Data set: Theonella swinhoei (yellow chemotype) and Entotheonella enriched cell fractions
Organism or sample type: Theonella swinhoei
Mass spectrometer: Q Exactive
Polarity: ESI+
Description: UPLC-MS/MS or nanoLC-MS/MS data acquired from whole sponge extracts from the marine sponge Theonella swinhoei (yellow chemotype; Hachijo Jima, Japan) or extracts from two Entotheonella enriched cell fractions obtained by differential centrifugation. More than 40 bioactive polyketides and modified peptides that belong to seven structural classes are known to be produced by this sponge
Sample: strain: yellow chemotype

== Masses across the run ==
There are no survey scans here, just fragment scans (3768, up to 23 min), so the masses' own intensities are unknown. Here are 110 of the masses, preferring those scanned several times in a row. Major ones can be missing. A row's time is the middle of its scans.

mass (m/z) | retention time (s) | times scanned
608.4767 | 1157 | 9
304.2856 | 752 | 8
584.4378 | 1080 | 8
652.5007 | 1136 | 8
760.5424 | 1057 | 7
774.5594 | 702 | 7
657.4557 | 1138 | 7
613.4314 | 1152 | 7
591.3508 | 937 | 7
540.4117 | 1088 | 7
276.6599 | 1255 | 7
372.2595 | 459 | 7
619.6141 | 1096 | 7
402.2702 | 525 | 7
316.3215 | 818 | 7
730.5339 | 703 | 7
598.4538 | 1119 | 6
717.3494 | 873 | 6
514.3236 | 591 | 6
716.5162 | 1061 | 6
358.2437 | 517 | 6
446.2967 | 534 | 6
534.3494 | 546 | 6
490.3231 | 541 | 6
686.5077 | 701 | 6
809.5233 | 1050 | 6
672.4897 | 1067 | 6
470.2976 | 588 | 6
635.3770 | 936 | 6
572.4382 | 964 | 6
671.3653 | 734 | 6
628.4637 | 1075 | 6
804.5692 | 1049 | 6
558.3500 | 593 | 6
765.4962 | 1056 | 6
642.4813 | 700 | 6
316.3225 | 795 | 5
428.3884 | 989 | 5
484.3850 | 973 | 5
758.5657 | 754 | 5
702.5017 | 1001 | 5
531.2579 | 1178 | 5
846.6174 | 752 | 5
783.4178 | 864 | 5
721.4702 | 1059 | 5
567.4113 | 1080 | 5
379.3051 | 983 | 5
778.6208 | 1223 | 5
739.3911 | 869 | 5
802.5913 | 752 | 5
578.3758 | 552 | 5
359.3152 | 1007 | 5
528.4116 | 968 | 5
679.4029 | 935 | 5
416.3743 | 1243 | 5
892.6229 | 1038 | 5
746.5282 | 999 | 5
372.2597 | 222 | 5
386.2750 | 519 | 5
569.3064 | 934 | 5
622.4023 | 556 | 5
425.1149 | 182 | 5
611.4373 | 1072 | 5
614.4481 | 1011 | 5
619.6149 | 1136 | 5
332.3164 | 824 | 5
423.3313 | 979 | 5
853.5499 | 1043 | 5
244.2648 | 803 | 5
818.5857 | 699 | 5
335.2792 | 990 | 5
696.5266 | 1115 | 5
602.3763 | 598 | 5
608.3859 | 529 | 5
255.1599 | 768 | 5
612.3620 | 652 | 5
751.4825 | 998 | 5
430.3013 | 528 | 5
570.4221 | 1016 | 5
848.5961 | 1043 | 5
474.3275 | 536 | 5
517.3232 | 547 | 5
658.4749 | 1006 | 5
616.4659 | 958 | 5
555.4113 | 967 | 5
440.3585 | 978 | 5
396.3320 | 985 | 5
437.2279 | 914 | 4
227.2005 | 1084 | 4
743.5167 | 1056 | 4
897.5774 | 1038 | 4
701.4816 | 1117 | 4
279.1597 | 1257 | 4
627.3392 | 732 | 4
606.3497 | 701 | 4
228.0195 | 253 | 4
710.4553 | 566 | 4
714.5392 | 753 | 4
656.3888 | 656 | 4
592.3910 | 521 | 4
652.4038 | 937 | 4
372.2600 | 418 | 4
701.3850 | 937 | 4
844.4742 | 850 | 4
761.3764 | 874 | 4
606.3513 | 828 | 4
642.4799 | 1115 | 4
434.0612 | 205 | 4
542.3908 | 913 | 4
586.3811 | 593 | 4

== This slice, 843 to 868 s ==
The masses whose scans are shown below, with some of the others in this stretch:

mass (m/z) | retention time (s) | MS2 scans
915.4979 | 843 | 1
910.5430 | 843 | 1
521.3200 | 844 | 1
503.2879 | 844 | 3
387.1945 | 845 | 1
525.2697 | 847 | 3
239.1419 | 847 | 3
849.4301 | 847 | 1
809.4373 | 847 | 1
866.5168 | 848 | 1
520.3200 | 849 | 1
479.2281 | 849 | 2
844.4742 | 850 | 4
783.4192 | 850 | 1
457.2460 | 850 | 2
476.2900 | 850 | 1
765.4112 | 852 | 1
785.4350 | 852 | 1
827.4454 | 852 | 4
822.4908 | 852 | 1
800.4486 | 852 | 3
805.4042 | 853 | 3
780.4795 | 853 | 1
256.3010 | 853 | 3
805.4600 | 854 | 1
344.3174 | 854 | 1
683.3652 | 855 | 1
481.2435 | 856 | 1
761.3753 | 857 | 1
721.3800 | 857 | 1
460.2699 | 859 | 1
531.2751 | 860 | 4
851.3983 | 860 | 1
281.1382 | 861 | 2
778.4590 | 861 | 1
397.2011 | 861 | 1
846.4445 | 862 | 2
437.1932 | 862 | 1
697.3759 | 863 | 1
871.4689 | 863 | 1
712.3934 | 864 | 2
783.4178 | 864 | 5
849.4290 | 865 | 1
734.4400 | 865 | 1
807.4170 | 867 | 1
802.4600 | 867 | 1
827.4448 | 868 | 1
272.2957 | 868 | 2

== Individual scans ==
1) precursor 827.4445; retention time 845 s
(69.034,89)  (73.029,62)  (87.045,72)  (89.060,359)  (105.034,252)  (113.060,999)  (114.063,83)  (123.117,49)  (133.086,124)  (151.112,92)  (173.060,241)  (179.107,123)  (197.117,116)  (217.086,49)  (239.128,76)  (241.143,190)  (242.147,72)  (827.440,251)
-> Low-mass fragments fit 113.060 C6H9O2+, 89.060 C4H9O2+, 87.045 C4H7O2+, 73.029 C3H5O2+, 69.034 C4H5O+. No confident formula. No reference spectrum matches.

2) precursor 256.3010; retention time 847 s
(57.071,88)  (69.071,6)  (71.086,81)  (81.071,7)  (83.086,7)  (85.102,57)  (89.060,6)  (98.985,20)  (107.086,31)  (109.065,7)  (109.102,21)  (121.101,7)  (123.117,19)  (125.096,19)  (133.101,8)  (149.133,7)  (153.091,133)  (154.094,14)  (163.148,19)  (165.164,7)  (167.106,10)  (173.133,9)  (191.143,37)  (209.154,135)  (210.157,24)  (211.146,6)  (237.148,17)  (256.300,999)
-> Best ion formula, uncertain: C17H38N+.

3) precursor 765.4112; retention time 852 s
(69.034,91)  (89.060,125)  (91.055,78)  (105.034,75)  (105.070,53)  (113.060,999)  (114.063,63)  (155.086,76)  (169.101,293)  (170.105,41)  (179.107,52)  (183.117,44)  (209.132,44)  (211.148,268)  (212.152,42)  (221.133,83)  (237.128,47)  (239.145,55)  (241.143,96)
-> Low-mass fragments fit 169.101 C13H13+, 155.086 C12H11+, 113.060 C6H9O2+, 105.070 C8H9+, 91.055 C7H7+, 89.060 C4H9O2+, 69.034 C4H5O+. No confident formula. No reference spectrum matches.

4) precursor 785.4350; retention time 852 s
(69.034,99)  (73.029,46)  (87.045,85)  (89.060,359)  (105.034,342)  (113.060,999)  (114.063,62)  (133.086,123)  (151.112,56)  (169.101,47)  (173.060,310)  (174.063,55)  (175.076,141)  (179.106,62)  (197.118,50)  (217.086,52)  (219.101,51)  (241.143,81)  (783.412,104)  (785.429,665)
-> Low-mass fragments fit 113.060 C6H9O2+, 89.060 C4H9O2+, 87.045 C4H7O2+, 69.034 C4H5O+. No confident formula. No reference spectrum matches.

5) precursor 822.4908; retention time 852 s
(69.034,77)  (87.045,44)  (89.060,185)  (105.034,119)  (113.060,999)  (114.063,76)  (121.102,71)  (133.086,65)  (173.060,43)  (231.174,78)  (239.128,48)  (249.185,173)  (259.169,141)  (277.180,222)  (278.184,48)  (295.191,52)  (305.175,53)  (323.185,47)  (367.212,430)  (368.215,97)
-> Low-mass fragments fit 121.102 C9H13+, 113.060 C6H9O2+, 89.060 C4H9O2+, 69.034 C4H5O+. No confident formula. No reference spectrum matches.

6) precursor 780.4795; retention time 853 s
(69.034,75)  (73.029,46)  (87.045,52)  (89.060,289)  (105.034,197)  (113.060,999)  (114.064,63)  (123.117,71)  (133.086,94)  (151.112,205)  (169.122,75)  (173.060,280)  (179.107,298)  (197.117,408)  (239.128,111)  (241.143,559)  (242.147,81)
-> Low-mass fragments fit 123.117 C9H15+, 113.060 C6H9O2+, 89.060 C4H9O2+, 87.045 C4H7O2+, 69.034 C4H5O+. No confident formula. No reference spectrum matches.

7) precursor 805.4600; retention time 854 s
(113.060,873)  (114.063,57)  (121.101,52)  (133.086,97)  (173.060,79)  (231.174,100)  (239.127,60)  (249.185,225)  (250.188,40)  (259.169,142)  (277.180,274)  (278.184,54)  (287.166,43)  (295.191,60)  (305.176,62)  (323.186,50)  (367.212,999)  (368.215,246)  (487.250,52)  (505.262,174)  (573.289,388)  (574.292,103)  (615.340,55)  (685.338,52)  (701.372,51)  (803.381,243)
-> Best ion formula, uncertain: C40H69O16+. (p = 0.60).
Peak assignments: 113.060 C6H9O2+; 121.101 C9H13+; 173.060 C11H9O2+; 231.174 C16H23O+; 239.127 C13H19O4+; 249.185 C16H25O2+; 259.169 C17H23O2+; 277.180 C17H25O3+; 287.166 C18H23O3+; 295.191 C17H27O4+; 305.176 C18H25O4+; 323.186 C18H27O5+; 367.212 C20H31O6+; 615.340 C31H51O12+

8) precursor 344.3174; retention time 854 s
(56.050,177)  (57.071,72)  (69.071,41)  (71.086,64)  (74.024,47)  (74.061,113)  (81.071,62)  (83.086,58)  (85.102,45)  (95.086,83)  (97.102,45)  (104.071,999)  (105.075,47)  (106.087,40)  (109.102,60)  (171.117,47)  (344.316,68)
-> Tentative formulas, best first: C20H42NO3+ 0.75. Under C20H42NO3+: peaks explained: 109.102 C8H13+, 106.087 C4H12NO2+, 104.071 C4H10NO2+, 97.102 C7H13+, 95.086 C7H11+, 85.102 C6H13+, 83.086 C6H11+, 81.071 C6H9+, 74.061 C3H8NO+, 74.024 C2H4NO2+, 71.086 C5H11+, 69.071 C5H9+, 57.071 C4H9+, 56.050 C3H6N+. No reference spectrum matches.

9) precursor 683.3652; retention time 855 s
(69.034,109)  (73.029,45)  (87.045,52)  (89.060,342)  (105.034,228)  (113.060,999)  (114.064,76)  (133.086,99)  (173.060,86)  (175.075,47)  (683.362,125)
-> Tentative formulas, best first: C35H55O13+ 0.78. The first would be C35H54O13 as [M+H]+. Under C35H55O13+: assigned product ions: 175.075 C11H11O2+, 173.060 C11H9O2+, 113.060 C6H9O2+, 105.034 C7H5O+, 89.060 C4H9O2+, 87.045 C4H7O2+, 73.029 C3H5O2+, 69.034 C4H5O+. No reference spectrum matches.

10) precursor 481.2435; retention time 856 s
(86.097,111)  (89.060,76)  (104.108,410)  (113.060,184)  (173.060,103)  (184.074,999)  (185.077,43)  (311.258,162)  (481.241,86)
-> Low-mass fragments fit 113.060 C6H9O2+, 104.108 C5H14NO+, 89.060 C4H9O2+, 86.097 C5H12N+. No confident formula. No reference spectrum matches.

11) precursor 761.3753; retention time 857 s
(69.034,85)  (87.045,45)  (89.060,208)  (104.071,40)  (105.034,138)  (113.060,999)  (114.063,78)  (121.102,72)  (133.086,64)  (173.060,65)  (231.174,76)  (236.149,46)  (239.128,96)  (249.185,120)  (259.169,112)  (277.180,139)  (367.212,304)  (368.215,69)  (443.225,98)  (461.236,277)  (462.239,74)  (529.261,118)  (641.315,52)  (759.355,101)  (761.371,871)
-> Low-mass fragments fit 121.102 C9H13+, 113.060 C6H9O2+, 89.060 C4H9O2+, 69.034 C4H5O+. No confident formula. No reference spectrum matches.

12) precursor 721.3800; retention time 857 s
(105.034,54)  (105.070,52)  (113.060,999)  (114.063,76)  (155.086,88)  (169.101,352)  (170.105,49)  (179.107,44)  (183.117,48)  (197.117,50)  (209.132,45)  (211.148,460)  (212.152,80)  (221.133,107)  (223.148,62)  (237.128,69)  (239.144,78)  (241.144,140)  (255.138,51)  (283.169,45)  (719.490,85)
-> Tentative formulas, best first: C38H57O13+ 0.65. The first would be C38H56O13 as [M+H]+. Under C38H57O13+: fragment formulas: 283.169 C19H23O2+, 255.138 C17H19O2+, 241.144 C13H21O4+, 239.144 C17H19O+, 237.128 C17H17O+, 223.148 C17H19+, 221.133 C17H17+, 211.148 C16H19+, 209.132 C16H17+, 197.117 C11H17O3+, 183.117 C14H15+, 179.107 C11H15O2+, 169.101 C13H13+, 155.086 C12H11+, 113.060 C6H9O2+, 105.070 C8H9+, 105.034 C7H5O+. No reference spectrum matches.

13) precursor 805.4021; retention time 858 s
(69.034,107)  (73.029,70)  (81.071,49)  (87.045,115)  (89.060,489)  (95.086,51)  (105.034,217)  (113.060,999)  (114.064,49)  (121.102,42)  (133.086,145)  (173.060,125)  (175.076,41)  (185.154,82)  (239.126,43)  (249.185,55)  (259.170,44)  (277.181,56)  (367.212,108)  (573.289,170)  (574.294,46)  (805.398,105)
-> Low-mass fragments fit 113.060 C6H9O2+, 95.086 C7H11+, 89.060 C4H9O2+, 87.045 C4H7O2+, 73.029 C3H5O2+, 69.034 C4H5O+. No confident formula. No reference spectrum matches.

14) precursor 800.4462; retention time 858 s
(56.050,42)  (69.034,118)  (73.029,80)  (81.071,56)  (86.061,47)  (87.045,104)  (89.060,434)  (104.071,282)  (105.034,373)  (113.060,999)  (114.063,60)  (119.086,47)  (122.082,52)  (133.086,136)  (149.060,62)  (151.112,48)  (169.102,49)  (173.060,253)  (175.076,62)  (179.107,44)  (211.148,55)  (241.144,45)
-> Low-mass fragments fit 122.082 C4H12NO3+, 113.060 C6H9O2+, 104.071 C4H10NO2+, 89.060 C4H9O2+, 87.045 C4H7O2+, 81.071 C6H9+, 73.029 C3H5O2+, 69.034 C4H5O+. No confident formula. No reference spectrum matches.

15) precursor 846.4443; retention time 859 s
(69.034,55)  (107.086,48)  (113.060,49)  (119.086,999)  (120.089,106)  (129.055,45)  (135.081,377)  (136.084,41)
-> Ion C48H64NO12+, likely [2M+NH4]+ of C24H30O6; structure open. This ion alone may not settle the call. (p = 0.85).
Peak assignments: 69.034 C4H5O+; 107.086 C8H11+; 113.060 C6H9O2+; 119.086 C9H11+; 129.055 C6H9O3+; 135.081 C9H11O+

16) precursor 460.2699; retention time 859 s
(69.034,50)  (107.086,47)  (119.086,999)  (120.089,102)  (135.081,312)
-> Low-mass fragments fit 119.086 C9H11+. No confident formula. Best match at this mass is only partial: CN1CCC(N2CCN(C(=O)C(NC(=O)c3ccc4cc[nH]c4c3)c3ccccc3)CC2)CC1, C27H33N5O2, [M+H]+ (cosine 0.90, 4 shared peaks).

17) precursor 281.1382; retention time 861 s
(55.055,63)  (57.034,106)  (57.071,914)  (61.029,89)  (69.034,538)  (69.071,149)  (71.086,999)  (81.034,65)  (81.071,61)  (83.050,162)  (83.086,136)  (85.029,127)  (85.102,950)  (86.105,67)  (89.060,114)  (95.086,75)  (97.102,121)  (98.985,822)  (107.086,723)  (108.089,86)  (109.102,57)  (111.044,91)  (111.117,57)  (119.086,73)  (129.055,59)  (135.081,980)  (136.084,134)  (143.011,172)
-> The ion is C15H21O5+. (p = 0.99).
Peak assignments: 55.055 C4H7+; 57.034 C3H5O+; 57.071 C4H9+; 61.029 C2H5O2+; 69.034 C4H5O+; 69.071 C5H9+; 71.086 C5H11+; 81.034 C5H5O+; 81.071 C6H9+; 83.050 C5H7O+; 83.086 C6H11+; 85.029 C4H5O2+; 85.102 C6H13+; 89.060 C4H9O2+; 95.086 C7H11+; 97.102 C7H13+; 107.086 C8H11+; 109.102 C8H13+; 111.044 C6H7O2+; 111.117 C8H15+; 119.086 C9H11+; 129.055 C6H9O3+; 135.081 C9H11O+

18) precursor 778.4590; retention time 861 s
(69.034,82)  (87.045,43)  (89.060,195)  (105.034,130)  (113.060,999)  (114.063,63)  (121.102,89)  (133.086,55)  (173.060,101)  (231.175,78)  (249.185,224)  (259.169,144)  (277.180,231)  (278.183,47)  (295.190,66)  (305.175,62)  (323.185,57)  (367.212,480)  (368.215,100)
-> Low-mass fragments fit 121.102 C9H13+, 113.060 C6H9O2+, 89.060 C4H9O2+, 69.034 C4H5O+. No confident formula. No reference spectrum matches.

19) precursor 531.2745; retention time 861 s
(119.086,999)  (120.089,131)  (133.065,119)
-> Low-mass fragments fit 119.086 C9H11+. Tentative formulas, best first: C25H43N2O8S+ 0.36. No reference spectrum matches.

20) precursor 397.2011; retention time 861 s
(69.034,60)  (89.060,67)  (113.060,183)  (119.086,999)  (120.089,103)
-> Comes out with scan 15, and the two masses fit one molecule, C24H30O6, as [2M+NH4]+ there and [M+H-H2O]+ here. So this ion is probably C24H29O5+.
Peak assignments: 69.034 C4H5O+; 113.060 C6H9O2+; 119.086 C9H11+
Candidates for C24H30O6 [M+H-H2O]+, with the chance of each: Dimethyldibenzylidene sorbitol, Cc1ccc(C2OC3COC(c4ccc(C)c(C)c4)OC3C(C(O)CO)O2)cc1C: 0.21; Cc1ccc(C)c(C2OC3COC(c4cc(C)ccc4C)OC3C(C(O)CO)O2)c1: 0.07; something else: 0.72

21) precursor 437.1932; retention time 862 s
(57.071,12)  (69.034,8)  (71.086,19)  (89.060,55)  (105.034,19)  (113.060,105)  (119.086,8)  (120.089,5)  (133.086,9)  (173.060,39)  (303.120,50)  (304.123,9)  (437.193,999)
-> Best ion formula, uncertain: C24H30NaO6+. A better scan would help confirm this. (p = 0.76).
Peak assignments: 57.071 C4H9+; 69.034 C4H5O+; 71.086 C5H11+; 105.034 C7H5O+; 113.060 C6H9O2+; 119.086 C9H11+; 173.060 C11H9O2+; 303.120 C15H20NaO5+; 437.193 C24H30NaO6+ (precursor)

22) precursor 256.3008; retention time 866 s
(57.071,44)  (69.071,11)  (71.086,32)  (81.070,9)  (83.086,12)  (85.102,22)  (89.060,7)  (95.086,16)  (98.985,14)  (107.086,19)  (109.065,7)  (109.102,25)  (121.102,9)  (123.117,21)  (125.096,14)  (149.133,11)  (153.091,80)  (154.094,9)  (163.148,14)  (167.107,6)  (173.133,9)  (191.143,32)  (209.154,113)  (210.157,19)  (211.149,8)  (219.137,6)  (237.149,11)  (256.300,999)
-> Best ion formula, uncertain: C17H38N+.

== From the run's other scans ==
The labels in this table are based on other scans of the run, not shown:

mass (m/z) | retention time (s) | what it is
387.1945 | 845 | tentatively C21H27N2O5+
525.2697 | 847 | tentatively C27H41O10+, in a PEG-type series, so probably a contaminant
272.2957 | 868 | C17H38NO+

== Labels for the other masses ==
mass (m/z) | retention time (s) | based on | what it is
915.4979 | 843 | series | probably an ethoxylated polymer, one of a series 44.026 Da apart in neutral mass
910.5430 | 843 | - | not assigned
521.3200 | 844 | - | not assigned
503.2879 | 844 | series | probably an ethoxylated polymer, one of a series 44.026 Da apart in neutral mass
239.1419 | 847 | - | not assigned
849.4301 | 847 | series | probably an ethoxylated polymer, one of a series 44.026 Da apart in neutral mass
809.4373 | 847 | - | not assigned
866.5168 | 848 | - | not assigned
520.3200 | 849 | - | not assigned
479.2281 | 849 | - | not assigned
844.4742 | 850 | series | probably an ethoxylated polymer, one of a series 44.026 Da apart in neutral mass
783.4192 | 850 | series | probably an ethoxylated polymer, one of a series 44.026 Da apart in neutral mass
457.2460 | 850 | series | probably an ethoxylated polymer, one of a series 44.026 Da apart in neutral mass
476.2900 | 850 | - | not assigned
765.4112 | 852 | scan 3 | not assigned
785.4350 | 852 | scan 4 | not assigned
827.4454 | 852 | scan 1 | not assigned
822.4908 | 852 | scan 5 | not assigned
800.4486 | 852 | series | probably an ethoxylated polymer, one of a series 44.026 Da apart in neutral mass
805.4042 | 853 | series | probably an ethoxylated polymer, one of a series 44.026 Da apart in neutral mass
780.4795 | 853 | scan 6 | not assigned
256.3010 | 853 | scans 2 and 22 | tentatively C17H38N+
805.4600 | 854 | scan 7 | tentatively C40H69O16+
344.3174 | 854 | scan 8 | not assigned
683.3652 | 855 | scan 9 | not assigned
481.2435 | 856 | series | probably an ethoxylated polymer, one of a series 44.026 Da apart in neutral mass
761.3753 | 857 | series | probably an ethoxylated polymer, one of a series 44.026 Da apart in neutral mass
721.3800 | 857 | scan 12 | not assigned
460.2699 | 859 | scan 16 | not assigned
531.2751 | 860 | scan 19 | not assigned
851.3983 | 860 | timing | probably [2M+Na]+ of the molecule that gives 846.4445 (C24H30O6)
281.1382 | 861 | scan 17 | C15H21O5+
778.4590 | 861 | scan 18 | not assigned
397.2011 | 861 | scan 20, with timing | probably [M+H-H2O]+ of the molecule that gives 846.4445 (C24H30O6)
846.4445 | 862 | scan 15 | probably C24H30O6 [2M+NH4]+
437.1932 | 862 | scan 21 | tentatively C24H30NaO6+
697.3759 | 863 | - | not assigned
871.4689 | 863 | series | probably an ethoxylated polymer, one of a series 44.026 Da apart in neutral mass
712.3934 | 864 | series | probably an ethoxylated polymer, one of a series 44.026 Da apart in neutral mass
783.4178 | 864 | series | probably an ethoxylated polymer, one of a series 44.026 Da apart in neutral mass
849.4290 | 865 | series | probably an ethoxylated polymer, one of a series 44.026 Da apart in neutral mass
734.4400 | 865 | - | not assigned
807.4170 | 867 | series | probably an ethoxylated polymer, one of a series 44.026 Da apart in neutral mass
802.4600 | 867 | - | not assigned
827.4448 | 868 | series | probably an ethoxylated polymer, one of a series 44.026 Da apart in neutral mass

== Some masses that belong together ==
- At 862 s, 3 masses probably come from one molecule, C24H30O6: 846.4445 [2M+NH4]+, 397.2011 [M+H-H2O]+ and 851.3983 [2M+Na]+.